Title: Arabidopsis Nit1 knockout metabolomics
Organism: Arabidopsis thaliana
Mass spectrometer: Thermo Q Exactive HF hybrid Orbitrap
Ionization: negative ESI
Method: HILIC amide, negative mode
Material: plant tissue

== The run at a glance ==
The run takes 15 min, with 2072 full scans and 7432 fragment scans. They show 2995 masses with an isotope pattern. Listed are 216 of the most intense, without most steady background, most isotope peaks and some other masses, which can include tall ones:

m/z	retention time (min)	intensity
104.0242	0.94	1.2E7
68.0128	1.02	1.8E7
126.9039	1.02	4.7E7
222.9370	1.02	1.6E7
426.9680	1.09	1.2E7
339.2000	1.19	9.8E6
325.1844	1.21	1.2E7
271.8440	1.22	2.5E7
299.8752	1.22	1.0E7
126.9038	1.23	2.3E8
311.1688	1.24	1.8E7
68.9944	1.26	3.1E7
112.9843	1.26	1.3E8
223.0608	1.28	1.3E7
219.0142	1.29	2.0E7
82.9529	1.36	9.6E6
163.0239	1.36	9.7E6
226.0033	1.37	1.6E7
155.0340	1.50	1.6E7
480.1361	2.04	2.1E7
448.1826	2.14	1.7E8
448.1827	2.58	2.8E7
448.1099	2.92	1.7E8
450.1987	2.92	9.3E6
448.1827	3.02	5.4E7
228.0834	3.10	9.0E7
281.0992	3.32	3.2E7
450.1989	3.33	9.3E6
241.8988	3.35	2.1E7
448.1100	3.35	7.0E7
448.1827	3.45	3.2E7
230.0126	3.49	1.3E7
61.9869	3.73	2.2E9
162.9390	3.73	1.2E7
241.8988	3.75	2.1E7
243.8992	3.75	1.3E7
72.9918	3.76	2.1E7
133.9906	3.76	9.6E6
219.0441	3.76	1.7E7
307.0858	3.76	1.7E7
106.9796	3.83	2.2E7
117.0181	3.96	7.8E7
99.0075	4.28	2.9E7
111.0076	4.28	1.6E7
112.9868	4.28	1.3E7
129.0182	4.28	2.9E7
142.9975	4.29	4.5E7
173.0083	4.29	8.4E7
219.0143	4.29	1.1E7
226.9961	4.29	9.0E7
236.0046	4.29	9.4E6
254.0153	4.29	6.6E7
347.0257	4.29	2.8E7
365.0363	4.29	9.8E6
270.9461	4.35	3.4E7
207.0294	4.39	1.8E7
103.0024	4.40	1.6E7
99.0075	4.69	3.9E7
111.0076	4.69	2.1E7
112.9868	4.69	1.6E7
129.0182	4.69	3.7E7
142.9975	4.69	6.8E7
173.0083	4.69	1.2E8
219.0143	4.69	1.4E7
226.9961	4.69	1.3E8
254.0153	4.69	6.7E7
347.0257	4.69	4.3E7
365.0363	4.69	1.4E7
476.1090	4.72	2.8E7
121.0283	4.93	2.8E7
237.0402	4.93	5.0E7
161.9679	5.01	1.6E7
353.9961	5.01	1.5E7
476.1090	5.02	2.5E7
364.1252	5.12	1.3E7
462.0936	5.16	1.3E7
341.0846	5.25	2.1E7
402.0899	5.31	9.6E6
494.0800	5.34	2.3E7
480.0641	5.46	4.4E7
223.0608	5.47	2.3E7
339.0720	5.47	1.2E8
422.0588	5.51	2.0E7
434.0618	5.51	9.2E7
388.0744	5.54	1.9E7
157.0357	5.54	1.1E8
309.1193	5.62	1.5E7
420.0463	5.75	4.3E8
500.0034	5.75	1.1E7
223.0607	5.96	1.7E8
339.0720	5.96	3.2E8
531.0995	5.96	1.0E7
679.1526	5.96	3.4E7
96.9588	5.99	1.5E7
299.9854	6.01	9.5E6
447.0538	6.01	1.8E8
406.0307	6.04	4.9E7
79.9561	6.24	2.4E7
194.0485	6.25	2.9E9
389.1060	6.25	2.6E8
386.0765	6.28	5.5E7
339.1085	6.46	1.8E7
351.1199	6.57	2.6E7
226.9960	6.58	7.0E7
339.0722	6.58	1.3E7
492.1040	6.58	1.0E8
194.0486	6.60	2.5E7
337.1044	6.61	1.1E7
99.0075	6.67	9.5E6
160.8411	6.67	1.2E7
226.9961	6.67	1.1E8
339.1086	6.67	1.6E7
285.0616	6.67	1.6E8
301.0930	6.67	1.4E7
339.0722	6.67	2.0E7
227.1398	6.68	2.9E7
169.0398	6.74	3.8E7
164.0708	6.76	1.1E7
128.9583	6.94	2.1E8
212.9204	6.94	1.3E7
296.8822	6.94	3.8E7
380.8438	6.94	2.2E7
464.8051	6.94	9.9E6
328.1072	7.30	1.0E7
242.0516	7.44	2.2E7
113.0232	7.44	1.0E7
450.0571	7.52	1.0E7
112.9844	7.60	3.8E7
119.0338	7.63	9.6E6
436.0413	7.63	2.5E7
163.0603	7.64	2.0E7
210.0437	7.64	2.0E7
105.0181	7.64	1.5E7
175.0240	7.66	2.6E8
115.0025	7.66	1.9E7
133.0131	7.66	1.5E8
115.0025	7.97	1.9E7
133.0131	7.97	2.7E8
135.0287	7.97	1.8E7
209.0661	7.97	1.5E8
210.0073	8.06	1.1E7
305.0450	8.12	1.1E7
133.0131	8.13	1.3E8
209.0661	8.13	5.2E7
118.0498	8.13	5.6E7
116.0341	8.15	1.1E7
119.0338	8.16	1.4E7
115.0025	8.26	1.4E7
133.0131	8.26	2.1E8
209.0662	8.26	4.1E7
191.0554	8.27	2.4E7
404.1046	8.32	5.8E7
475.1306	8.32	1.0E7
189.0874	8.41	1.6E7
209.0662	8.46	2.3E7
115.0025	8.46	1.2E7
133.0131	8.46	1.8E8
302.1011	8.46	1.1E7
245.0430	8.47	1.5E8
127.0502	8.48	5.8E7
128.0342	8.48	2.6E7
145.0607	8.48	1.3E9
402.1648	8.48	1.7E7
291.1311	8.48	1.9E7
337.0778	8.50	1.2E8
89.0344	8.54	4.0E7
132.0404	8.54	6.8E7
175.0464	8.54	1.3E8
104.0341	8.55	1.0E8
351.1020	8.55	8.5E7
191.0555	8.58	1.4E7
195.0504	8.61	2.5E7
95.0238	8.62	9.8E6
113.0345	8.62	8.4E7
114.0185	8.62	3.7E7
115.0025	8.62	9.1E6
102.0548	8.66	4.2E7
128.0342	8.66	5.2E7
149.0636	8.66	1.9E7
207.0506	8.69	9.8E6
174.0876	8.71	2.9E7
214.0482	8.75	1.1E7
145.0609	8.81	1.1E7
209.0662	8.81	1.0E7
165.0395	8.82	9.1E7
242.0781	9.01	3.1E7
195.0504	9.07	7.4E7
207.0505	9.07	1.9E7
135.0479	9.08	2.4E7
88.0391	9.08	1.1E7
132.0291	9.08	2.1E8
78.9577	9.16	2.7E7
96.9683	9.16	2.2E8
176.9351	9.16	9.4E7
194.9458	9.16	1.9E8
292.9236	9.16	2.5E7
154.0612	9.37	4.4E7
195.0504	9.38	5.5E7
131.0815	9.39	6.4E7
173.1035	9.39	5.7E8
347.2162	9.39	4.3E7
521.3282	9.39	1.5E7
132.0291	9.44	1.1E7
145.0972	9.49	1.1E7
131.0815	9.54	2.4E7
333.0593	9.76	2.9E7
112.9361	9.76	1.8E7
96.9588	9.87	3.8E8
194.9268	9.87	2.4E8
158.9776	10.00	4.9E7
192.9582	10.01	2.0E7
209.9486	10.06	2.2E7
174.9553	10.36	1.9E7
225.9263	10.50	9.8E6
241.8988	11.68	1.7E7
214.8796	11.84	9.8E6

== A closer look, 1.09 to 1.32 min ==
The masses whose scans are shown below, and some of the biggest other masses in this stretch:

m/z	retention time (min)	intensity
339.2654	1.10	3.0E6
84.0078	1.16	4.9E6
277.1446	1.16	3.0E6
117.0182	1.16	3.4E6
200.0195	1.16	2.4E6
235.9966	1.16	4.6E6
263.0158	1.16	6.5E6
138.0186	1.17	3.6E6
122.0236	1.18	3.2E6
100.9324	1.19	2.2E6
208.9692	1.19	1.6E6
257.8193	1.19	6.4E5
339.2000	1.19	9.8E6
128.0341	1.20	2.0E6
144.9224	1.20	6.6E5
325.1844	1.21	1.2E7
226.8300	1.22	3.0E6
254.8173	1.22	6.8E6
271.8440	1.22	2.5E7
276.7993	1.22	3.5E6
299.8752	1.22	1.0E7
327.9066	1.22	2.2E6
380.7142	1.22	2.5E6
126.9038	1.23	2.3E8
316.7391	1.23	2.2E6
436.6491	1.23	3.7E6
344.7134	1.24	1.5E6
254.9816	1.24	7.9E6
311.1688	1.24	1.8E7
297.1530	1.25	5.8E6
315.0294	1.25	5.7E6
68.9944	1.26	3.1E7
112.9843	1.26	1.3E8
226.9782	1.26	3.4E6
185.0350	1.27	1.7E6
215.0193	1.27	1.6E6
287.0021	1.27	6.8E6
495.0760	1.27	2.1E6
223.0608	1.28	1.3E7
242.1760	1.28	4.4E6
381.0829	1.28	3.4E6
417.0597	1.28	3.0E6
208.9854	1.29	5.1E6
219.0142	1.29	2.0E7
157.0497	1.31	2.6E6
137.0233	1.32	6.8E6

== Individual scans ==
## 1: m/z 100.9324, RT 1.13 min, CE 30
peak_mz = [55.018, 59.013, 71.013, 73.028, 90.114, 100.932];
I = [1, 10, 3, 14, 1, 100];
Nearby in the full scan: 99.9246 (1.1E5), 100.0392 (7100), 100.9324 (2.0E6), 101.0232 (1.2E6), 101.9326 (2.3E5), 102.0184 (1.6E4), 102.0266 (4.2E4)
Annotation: Unknown.

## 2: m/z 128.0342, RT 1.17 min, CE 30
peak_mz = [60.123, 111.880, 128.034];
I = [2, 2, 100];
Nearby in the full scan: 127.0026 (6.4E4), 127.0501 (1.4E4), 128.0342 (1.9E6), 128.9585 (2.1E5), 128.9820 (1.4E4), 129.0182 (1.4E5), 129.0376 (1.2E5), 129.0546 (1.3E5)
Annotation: The ion is C5H6NO3-. A better scan would help confirm this.

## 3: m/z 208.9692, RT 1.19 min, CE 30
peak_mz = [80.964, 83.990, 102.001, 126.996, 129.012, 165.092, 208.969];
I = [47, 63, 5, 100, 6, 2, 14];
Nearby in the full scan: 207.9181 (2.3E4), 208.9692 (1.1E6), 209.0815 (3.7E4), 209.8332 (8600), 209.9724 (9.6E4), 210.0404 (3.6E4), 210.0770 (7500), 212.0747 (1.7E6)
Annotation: The ion is C4H5N2O4S2-.

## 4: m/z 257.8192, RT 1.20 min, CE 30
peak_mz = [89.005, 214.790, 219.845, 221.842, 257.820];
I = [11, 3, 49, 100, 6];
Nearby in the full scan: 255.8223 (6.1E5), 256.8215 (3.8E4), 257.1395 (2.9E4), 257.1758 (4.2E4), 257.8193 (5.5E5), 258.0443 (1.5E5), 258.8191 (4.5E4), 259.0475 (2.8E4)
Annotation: Reads as inorganic or metal-containing ion.

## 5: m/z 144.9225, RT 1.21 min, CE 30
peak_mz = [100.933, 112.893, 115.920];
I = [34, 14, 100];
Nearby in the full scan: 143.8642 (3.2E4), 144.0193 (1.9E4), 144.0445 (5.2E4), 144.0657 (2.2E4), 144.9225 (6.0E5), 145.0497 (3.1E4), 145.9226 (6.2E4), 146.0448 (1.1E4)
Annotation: Reads as inorganic or metal-containing ion. A better scan would help confirm this.

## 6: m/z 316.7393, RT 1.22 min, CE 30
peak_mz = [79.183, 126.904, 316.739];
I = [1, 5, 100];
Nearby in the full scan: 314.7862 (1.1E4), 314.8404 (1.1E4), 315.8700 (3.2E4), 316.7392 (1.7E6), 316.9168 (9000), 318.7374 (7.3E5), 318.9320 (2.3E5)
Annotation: Reads as inorganic or metal-containing ion. A better scan would help confirm this.

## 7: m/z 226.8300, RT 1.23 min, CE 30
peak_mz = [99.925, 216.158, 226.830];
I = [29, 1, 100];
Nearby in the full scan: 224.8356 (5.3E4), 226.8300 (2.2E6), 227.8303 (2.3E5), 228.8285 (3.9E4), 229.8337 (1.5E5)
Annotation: Reads as inorganic or metal-containing ion. A better scan would help confirm this.

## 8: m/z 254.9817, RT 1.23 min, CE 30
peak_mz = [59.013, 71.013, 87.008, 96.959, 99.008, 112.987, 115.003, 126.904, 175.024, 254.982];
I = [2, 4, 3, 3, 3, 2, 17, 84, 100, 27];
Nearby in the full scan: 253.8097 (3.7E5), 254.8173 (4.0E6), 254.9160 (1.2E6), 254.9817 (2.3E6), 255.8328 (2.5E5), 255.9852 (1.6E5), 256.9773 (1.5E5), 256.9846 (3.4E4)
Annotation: Likely formula C6H8O9S ([M-H]-, ion C6H7O9S-).
Structure candidates for C6H8O9S [M-H]-, most likely first: ascorbic acid 2-sulfate, O=C1OC(C(O)CO)C(O)=C1OS(=O)(=O)O: 0.25; Ascorbic acid 3-sulfate, O=C1OC(C(O)CO)C(OS(=O)(=O)O)=C1O: 0.12; other: 0.63

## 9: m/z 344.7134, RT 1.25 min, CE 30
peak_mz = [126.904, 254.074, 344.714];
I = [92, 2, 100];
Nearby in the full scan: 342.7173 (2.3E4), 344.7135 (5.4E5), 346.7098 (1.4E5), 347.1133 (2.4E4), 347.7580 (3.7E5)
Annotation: Reads as inorganic or metal-containing ion.

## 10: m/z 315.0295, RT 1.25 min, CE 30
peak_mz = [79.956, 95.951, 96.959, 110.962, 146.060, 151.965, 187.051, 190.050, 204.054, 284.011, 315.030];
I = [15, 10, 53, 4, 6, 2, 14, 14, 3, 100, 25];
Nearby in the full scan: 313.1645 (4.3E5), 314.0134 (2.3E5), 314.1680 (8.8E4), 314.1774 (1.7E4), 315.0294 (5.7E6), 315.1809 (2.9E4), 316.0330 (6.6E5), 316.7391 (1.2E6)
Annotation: Tentative composition C11H11N2O7S-.

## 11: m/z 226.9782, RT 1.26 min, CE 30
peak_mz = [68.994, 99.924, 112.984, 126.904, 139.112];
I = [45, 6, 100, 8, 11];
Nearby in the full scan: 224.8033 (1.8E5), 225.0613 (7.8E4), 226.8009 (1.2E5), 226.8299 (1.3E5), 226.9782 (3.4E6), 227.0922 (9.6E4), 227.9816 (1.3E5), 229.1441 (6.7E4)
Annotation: The ion is C4HF6O4-.

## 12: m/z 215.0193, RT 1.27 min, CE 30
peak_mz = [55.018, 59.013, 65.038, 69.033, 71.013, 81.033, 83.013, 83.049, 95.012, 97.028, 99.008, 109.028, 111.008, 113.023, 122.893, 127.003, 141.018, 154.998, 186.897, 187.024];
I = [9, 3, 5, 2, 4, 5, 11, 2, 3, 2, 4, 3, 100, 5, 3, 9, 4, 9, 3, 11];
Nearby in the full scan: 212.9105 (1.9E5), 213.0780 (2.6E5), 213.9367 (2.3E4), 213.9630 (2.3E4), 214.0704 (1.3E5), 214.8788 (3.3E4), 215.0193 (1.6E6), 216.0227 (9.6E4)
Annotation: Likely formula C8H8O7 ([M-H]-, ion C8H7O7-).

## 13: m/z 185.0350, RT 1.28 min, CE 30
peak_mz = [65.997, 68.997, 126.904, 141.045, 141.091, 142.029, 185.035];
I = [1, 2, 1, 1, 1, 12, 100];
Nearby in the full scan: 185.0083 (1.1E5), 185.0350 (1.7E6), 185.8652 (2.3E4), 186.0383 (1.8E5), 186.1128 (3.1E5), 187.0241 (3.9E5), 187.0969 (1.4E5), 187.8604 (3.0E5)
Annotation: Neutral losses: HNCO to 142.029, CO2 to 141.045. Likely formula C10H6N2O2 ([M-H]-, ion C10H5N2O2-). A better scan would help confirm this.

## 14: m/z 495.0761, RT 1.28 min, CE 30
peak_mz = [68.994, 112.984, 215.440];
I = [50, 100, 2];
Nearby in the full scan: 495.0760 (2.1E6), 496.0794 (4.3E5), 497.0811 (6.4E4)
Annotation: Likely formula C17H18O10 ([M+CF3COO]-, ion C19H18F3O12-). This ion alone may not settle the call.

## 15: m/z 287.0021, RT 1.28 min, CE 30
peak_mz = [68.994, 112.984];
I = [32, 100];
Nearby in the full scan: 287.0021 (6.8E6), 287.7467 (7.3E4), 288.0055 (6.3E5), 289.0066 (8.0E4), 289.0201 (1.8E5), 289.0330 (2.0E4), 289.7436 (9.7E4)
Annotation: [M+CF3COO]- of C6H6O6; best candidate, uncertain: Dehydroascorbic acid, O=C1OC(C(O)CO)C(=O)C1=O. This ion alone may not settle the call.

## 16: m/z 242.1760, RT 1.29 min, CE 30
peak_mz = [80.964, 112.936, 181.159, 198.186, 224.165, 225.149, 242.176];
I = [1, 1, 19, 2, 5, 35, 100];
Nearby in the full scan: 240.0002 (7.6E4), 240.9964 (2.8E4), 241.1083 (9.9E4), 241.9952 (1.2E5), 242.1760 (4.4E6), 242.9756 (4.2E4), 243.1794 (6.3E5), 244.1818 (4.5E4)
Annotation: Tentative composition C13H24NO3-. A better scan would help confirm this.

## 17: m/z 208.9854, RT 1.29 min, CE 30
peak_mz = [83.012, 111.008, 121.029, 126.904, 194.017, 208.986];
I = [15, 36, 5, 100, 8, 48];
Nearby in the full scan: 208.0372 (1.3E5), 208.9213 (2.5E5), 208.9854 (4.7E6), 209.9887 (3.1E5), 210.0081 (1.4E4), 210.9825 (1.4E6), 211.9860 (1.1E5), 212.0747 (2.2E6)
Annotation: Elutes with scan 15, and the two masses fit one molecule, C6H6O6, as [M+CF3COO]- there and [M+Cl]- here. So this ion is probably C6H6ClO6-.

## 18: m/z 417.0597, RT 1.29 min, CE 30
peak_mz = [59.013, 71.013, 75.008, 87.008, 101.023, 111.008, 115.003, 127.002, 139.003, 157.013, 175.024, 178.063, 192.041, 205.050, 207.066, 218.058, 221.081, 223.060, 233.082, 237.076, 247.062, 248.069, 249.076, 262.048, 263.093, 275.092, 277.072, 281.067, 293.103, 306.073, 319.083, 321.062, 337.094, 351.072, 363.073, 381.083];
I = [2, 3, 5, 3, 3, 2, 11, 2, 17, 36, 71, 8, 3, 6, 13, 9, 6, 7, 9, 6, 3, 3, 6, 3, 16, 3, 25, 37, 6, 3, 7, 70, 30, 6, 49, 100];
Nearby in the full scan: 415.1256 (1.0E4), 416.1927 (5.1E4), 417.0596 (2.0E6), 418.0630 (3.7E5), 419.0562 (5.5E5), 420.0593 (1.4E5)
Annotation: Elutes with scan 14, and together they fit one molecule, C17H18O10, as [M+CF3COO]- there and [M+Cl]- here. The ion is then C17H18ClO10-.

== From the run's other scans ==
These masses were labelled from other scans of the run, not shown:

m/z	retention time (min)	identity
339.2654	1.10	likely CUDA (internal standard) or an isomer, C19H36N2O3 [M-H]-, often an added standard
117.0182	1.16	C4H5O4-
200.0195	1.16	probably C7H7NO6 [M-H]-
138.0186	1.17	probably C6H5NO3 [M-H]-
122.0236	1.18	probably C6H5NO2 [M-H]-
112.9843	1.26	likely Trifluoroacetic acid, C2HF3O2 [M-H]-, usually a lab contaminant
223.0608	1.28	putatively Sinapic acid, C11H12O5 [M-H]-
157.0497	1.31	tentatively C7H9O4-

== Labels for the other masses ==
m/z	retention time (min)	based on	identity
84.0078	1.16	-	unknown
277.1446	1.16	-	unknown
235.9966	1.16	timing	probably [M+Cl]- of the molecule that gives 200.0195 (C7H7NO6)
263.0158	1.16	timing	probably [M+NO3]- of the molecule that gives 200.0195 (C7H7NO6)
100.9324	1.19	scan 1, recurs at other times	unknown (perhaps background, or a peak's tail)
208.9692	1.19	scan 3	C4H5N2O4S2-
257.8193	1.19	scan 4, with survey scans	probably an isotope peak of 255.8223
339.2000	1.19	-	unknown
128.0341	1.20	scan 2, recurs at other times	probably C5H6NO3- (perhaps background, or a peak's tail)
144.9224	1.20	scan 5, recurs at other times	probably an inorganic or metal-containing ion (perhaps background, or a peak's tail)
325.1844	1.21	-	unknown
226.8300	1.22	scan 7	probably an inorganic or metal-containing ion
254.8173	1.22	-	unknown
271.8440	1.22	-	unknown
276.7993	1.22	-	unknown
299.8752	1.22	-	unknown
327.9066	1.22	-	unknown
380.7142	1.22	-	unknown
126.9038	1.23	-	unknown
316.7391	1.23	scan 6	probably an inorganic or metal-containing ion
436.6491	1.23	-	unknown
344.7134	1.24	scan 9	probably an inorganic or metal-containing ion
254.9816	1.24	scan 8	probably C6H8O9S [M-H]-
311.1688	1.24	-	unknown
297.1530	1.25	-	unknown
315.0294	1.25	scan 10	tentatively C11H11N2O7S-
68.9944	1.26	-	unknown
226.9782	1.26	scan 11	C4HF6O4-
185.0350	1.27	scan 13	probably C10H6N2O2 [M-H]-
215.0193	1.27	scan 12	probably C8H8O7 [M-H]-
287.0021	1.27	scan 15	tentatively Dehydroascorbic acid, C6H6O6 [M+CF3COO]-
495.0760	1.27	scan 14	probably C17H18O10 [M+CF3COO]-
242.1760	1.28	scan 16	tentatively C13H24NO3-
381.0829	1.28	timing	probably [M-H]- of the molecule that gives 495.0760 (C17H18O10)
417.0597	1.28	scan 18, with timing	probably [M+Cl]- of the molecule that gives 495.0760 (C17H18O10)
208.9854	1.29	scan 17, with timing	probably [M+Cl]- of the molecule that gives 287.0021 (tentatively Dehydroascorbic acid)
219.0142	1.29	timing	probably [M+HCOO]- of the molecule that gives 287.0021 (tentatively Dehydroascorbic acid)
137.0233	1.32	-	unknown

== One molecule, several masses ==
- At 1.16 min, 3 masses probably come from one molecule, C7H7NO6: 200.0195 [M-H]-, 235.9966 [M+Cl]- and 263.0158 [M+NO3]-.
- At 1.27 min, 3 masses probably come from one molecule, tentatively Dehydroascorbic acid (C6H6O6): 287.0021 [M+CF3COO]-, 219.0142 [M+HCOO]- and 208.9854 [M+Cl]-.
- At 1.27 min, 3 masses probably come from one molecule, C17H18O10: 495.0760 [M+CF3COO]-, 381.0829 [M-H]- and 417.0597 [M+Cl]-.